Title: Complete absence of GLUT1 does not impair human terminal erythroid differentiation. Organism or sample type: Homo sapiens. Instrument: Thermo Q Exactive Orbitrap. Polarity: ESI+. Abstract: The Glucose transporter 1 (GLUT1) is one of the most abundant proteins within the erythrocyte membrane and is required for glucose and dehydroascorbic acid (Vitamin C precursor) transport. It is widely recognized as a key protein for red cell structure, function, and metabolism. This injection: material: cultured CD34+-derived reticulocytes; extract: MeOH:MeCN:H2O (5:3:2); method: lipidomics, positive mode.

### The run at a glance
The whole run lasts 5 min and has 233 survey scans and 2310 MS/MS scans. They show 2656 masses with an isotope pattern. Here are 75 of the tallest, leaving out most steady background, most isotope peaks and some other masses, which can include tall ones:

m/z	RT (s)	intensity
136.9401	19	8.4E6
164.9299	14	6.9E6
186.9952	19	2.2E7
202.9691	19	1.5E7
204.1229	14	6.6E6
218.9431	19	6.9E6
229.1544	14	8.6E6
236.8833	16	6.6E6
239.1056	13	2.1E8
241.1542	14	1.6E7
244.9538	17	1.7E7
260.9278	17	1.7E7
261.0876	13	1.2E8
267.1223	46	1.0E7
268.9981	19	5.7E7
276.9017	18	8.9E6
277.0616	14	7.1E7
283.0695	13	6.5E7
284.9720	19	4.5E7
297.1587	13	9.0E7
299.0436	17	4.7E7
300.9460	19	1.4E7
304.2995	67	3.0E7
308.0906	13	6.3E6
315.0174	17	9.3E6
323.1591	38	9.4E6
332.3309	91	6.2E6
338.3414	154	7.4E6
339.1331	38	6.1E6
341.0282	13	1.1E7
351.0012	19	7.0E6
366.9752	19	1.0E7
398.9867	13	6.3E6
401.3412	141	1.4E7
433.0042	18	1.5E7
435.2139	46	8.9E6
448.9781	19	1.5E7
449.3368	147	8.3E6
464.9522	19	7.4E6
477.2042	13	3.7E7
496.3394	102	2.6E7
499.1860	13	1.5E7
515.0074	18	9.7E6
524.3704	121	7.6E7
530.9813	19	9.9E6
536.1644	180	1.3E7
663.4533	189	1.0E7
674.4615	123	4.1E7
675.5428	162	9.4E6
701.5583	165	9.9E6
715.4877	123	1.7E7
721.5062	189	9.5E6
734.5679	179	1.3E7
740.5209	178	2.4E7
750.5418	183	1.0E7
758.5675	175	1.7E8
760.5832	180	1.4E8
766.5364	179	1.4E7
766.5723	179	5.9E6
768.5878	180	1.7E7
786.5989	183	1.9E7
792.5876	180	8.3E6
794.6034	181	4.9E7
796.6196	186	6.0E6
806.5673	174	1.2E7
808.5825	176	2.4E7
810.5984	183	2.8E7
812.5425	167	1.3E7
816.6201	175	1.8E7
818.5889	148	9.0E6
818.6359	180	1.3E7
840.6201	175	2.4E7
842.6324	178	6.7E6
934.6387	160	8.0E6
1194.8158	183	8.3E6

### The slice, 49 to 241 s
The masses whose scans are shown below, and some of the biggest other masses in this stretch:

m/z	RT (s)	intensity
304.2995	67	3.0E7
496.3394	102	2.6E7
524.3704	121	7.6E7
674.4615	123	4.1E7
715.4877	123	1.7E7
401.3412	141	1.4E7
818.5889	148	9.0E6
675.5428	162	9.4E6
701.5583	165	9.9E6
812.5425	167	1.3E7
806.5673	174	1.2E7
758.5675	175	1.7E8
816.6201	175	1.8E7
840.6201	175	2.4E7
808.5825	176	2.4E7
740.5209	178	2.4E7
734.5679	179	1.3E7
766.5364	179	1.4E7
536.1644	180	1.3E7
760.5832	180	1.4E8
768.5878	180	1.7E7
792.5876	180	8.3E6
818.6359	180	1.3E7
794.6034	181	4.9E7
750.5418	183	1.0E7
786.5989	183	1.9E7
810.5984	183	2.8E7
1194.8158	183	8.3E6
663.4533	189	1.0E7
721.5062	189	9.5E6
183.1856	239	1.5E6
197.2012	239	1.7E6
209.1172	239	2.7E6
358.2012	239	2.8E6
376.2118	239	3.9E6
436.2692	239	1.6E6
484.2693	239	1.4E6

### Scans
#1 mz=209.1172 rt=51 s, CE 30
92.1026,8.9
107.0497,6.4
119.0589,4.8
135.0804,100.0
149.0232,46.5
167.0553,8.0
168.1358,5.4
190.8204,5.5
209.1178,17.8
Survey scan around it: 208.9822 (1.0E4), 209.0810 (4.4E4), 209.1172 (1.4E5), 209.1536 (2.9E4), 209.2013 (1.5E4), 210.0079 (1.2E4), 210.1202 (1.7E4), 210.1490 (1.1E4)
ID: Composition C12H17O3+; not identified further. May be an in-source fragment.
Peaks:
107.0497 C7H7O+
135.0804 C9H11O+
209.1178 C12H17O3+ precursor

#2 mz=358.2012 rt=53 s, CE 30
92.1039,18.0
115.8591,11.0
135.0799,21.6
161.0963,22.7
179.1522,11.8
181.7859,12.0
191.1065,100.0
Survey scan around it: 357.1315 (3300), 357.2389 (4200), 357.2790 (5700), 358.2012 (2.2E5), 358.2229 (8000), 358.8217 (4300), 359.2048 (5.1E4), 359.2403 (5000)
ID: Composition C21H28NO4+; not identified further. This scan alone may not settle the call.
Peaks:
135.0799 C9H11O+
161.0963 C11H13O+
191.1065 C12H15O2+

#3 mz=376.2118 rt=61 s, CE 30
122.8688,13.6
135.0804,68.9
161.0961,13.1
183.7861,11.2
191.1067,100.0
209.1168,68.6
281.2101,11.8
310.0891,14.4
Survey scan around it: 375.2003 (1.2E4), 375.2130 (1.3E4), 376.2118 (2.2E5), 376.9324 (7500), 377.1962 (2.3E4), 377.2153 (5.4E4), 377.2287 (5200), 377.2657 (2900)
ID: Composition C21H30NO5+; not identified further. Another ion of the same compound would help confirm this.
Peaks:
135.0804 C9H11O+
161.0961 C11H13O+
191.1067 C12H15O2+

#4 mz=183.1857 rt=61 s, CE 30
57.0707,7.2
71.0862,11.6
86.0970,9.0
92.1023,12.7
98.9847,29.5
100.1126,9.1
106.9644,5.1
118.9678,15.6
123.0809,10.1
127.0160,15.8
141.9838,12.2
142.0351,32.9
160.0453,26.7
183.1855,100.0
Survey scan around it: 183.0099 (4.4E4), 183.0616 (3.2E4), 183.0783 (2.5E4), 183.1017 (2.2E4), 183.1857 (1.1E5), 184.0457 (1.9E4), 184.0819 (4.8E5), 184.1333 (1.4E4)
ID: Best ion formula, uncertain: C11H23N2+. This spectrum alone may not be enough to confirm it. Some main peaks are unassigned, so the spectrum may be mixed. The spectrum may be mixed.

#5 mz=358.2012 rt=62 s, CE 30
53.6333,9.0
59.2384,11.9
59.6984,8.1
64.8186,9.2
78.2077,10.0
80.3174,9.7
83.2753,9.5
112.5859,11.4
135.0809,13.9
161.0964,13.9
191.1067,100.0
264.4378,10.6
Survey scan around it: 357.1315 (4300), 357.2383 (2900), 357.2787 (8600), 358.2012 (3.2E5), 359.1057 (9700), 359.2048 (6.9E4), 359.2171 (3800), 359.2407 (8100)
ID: Best structure, with high confidence: Bisphenol A diglycidyl ether, CC(C)(c1ccc(OCC2CO2)cc1)c1ccc(OCC2CO2)cc1 (C21H24O4, [M+NH4]+).
Ranked candidates for C21H24O4 [M+NH4]+:
Bisphenol A diglycidyl ether, CC(C)(c1ccc(OCC2CO2)cc1)c1ccc(OCC2CO2)cc1, p=90%
something else, p=10%
Peaks:
135.0809 C9H11O+
161.0964 C11H13O+
191.1067 C12H15O2+

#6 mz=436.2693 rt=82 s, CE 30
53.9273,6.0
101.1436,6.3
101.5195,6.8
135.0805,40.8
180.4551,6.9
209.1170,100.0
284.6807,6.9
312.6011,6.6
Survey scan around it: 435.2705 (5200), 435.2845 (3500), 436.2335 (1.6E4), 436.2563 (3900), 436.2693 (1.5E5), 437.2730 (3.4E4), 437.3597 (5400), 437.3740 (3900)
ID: Best ion formula, uncertain: C24H38NO6+.
Peaks:
135.0805 C9H11O+
209.1170 C12H17O3+

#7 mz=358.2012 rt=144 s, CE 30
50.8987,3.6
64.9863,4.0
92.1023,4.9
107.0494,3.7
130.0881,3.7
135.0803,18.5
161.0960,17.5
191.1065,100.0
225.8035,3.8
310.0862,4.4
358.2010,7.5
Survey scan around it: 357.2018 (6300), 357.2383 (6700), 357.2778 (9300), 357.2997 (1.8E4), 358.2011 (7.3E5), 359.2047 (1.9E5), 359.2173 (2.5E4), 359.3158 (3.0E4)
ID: [M+NH4]+ of C21H24O4, probably Bisphenol A diglycidyl ether, CC(C)(c1ccc(OCC2CO2)cc1)c1ccc(OCC2CO2)cc1.
Ranked candidates for C21H24O4 [M+NH4]+:
Bisphenol A diglycidyl ether, CC(C)(c1ccc(OCC2CO2)cc1)c1ccc(OCC2CO2)cc1, p=88%
something else, p=12%
Peaks:
135.0803 C9H11O+
161.0960 C11H13O+
191.1065 C12H15O2+
358.2010 C21H28NO4+ precursor

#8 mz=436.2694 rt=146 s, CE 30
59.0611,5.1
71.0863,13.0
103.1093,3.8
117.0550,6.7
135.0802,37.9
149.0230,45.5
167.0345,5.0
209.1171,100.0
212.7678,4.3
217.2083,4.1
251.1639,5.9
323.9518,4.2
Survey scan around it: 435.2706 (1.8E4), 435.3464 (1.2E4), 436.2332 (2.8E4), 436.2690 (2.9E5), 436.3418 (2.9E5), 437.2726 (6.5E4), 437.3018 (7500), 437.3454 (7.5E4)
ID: [M+NH4]+ of C24H34O6, probably CC(C)OCC(O)COc1ccc(C(C)(C)c2ccc(OCC(O)CO)cc2)cc1. Class: Benzene and substituted derivatives. The spectrum may be mixed.
Ranked candidates for C24H34O6 [M+NH4]+:
CC(C)OCC(O)COc1ccc(C(C)(C)c2ccc(OCC(O)CO)cc2)cc1, p=75%
something else, p=25%
Peaks:
71.0863 C5H11+
117.0550 C5H9O3+
135.0802 C9H11O+
149.0230 C8H5O3+
167.0345 C8H7O4+
209.1171 C12H17O3+

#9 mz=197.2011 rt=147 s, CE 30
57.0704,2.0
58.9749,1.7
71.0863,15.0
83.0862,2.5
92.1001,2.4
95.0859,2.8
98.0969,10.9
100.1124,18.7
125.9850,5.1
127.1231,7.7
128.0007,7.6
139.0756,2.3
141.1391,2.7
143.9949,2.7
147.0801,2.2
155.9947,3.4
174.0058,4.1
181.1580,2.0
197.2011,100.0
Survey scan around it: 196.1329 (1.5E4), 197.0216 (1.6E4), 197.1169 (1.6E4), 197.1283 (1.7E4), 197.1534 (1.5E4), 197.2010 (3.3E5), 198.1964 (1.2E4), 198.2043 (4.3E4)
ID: Composition C12H25N2+; not identified further.
Peaks:
57.0704 C4H9+
71.0863 C5H11+
83.0862 C6H11+
95.0859 C7H11+
98.0969 C6H12N+
100.1124 C6H14N+
127.1231 C7H15N2+
141.1391 C8H17N2+
197.2011 C12H25N2+ precursor

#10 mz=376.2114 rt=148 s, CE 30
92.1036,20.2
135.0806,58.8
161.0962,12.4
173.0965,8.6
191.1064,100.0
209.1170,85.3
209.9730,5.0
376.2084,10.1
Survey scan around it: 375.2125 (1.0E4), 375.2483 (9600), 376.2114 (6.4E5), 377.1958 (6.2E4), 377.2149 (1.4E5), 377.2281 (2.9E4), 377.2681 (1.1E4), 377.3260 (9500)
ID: [M+NH4]+ of C21H26O5, probably Bisphenol A (2,3-dihydroxypropyl) glycidyl ether, CC(C)(c1ccc(OCC(O)CO)cc1)c1ccc(OCC2CO2)cc1.
Ranked candidates for C21H26O5 [M+NH4]+:
Bisphenol A (2,3-dihydroxypropyl) glycidyl ether, CC(C)(c1ccc(OCC(O)CO)cc1)c1ccc(OCC2CO2)cc1, p=88%
something else, p=12%
Peaks:
135.0806 C9H11O+
161.0962 C11H13O+
173.0965 C12H13O+
191.1064 C12H15O2+
209.1170 C12H17O3+
376.2084 C21H30NO5+ precursor

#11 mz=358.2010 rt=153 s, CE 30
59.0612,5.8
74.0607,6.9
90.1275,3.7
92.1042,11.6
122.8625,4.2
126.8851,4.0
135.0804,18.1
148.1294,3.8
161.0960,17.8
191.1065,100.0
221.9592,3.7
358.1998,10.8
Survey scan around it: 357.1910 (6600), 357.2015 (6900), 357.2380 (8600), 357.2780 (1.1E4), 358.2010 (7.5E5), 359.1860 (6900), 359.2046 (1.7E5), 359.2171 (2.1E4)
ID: [M+NH4]+ of C21H24O4, probably Bisphenol A diglycidyl ether, CC(C)(c1ccc(OCC2CO2)cc1)c1ccc(OCC2CO2)cc1. Class: Benzene and substituted derivatives.
Ranked candidates for C21H24O4 [M+NH4]+:
Bisphenol A diglycidyl ether, CC(C)(c1ccc(OCC2CO2)cc1)c1ccc(OCC2CO2)cc1, p=87%
something else, p=13%
Peaks:
135.0804 C9H11O+
161.0960 C11H13O+
191.1065 C12H15O2+
358.1998 C21H28NO4+ precursor

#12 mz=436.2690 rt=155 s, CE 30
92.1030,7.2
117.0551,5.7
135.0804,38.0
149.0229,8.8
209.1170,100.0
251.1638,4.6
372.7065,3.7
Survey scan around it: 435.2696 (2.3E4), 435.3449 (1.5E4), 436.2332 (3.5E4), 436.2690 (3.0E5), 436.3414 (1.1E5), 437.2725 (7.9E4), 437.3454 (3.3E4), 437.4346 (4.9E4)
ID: [M+NH4]+ of C24H34O6, probably CC(C)OCC(O)COc1ccc(C(C)(C)c2ccc(OCC(O)CO)cc2)cc1. Class: Benzene and substituted derivatives.
Ranked candidates for C24H34O6 [M+NH4]+:
CC(C)OCC(O)COc1ccc(C(C)(C)c2ccc(OCC(O)CO)cc2)cc1, p=78%
something else, p=22%
Peaks:
117.0551 C5H9O3+
135.0804 C9H11O+
149.0229 C8H5O3+
209.1170 C12H17O3+

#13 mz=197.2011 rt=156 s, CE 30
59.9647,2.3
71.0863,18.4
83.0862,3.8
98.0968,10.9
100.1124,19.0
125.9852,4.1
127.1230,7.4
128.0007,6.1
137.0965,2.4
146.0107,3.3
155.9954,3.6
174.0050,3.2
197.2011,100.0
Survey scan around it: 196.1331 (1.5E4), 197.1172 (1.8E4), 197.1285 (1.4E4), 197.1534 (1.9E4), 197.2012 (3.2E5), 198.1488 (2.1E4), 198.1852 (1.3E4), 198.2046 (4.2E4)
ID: Composition C12H25N2+; not identified further.
Peaks:
71.0863 C5H11+
83.0862 C6H11+
98.0968 C6H12N+
100.1124 C6H14N+
127.1230 C7H15N2+
197.2011 C12H25N2+ precursor

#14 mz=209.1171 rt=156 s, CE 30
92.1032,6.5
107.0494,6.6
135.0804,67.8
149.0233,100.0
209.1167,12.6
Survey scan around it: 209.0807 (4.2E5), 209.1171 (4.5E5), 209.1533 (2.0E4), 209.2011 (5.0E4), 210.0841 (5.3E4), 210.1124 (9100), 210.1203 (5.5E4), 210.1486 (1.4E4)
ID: Comes out with scan 10, which has this ion among its fragments, so it may be a piece broken off in the ion source. From this scan alone: Composition C12H17O3+; not identified further. May be an in-source fragment. Some main peaks are unassigned, so the spectrum may be mixed. The spectrum may be mixed.

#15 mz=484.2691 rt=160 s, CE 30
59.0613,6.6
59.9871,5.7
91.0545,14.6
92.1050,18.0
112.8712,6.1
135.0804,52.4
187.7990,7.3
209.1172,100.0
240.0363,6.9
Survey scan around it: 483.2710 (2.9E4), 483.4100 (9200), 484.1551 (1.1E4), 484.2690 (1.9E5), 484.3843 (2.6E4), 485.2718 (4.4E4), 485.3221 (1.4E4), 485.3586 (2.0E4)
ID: Ion C28H38NO6+, likely [M+NH4]+ of C28H34O6; structure open. Class: Benzene and substituted derivatives.
Ranked candidates for C28H34O6 [M+NH4]+:
CC(C)(c1ccc(OCC(O)CO)cc1)c1ccc(OCC(O)COCc2ccccc2)cc1 (in silico), p=22%
something else, p=78%
Peaks:
91.0545 C7H7+
135.0804 C9H11O+
209.1172 C12H17O3+

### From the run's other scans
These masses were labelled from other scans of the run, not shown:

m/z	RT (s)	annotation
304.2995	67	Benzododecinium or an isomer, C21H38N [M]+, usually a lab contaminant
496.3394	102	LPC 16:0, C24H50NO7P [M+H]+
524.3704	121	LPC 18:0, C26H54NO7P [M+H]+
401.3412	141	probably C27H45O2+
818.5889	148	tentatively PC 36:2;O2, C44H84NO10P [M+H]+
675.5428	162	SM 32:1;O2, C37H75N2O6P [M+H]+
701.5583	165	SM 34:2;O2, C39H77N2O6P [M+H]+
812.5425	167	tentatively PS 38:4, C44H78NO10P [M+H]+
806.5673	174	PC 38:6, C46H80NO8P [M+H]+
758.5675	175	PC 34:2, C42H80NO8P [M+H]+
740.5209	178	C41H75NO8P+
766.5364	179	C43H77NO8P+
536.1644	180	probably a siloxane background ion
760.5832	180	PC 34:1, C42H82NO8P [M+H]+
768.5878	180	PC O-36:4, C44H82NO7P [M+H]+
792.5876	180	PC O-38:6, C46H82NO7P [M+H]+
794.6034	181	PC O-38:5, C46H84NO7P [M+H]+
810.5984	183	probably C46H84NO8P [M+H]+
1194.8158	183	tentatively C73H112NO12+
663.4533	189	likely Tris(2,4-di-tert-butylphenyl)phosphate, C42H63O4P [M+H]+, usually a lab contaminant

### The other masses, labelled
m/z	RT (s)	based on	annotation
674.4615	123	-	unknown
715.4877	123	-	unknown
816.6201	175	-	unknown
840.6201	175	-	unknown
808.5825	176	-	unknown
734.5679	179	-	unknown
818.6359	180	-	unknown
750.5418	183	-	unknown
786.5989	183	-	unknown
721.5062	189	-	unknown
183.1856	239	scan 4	tentatively C11H23N2+ (the spectrum may be mixed)
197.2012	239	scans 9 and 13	C12H25N2+
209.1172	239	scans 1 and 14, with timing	C12H17O3+, probably an in-source fragment of the molecule that gives 436.2692 (C24H34O6), usually a lab contaminant
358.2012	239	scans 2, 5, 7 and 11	Bisphenol A diglycidyl ether, C21H24O4 [M+NH4]+, usually a lab contaminant
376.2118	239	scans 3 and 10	likely Bisphenol A (2,3-dihydroxypropyl) glycidyl ether, C21H26O5 [M+NH4]+, usually a lab contaminant
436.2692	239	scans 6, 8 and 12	likely CC(C)OCC(O)COc1ccc(C(C)(C)c2ccc(OCC(O)CO)cc2)cc1, C24H34O6 [M+NH4]+ (the spectrum may be mixed), usually a lab contaminant
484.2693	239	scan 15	probably C28H34O6 [M+NH4]+

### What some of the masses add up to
- At 239 s, 2 masses probably come from one molecule, likely CC(C)OCC(O)COc1ccc(C(C)(C)c2ccc(OCC(O)CO)cc2)cc1 (C24H34O6), usually a lab contaminant: 436.2692 [M+NH4]+ and 209.1172 fragment.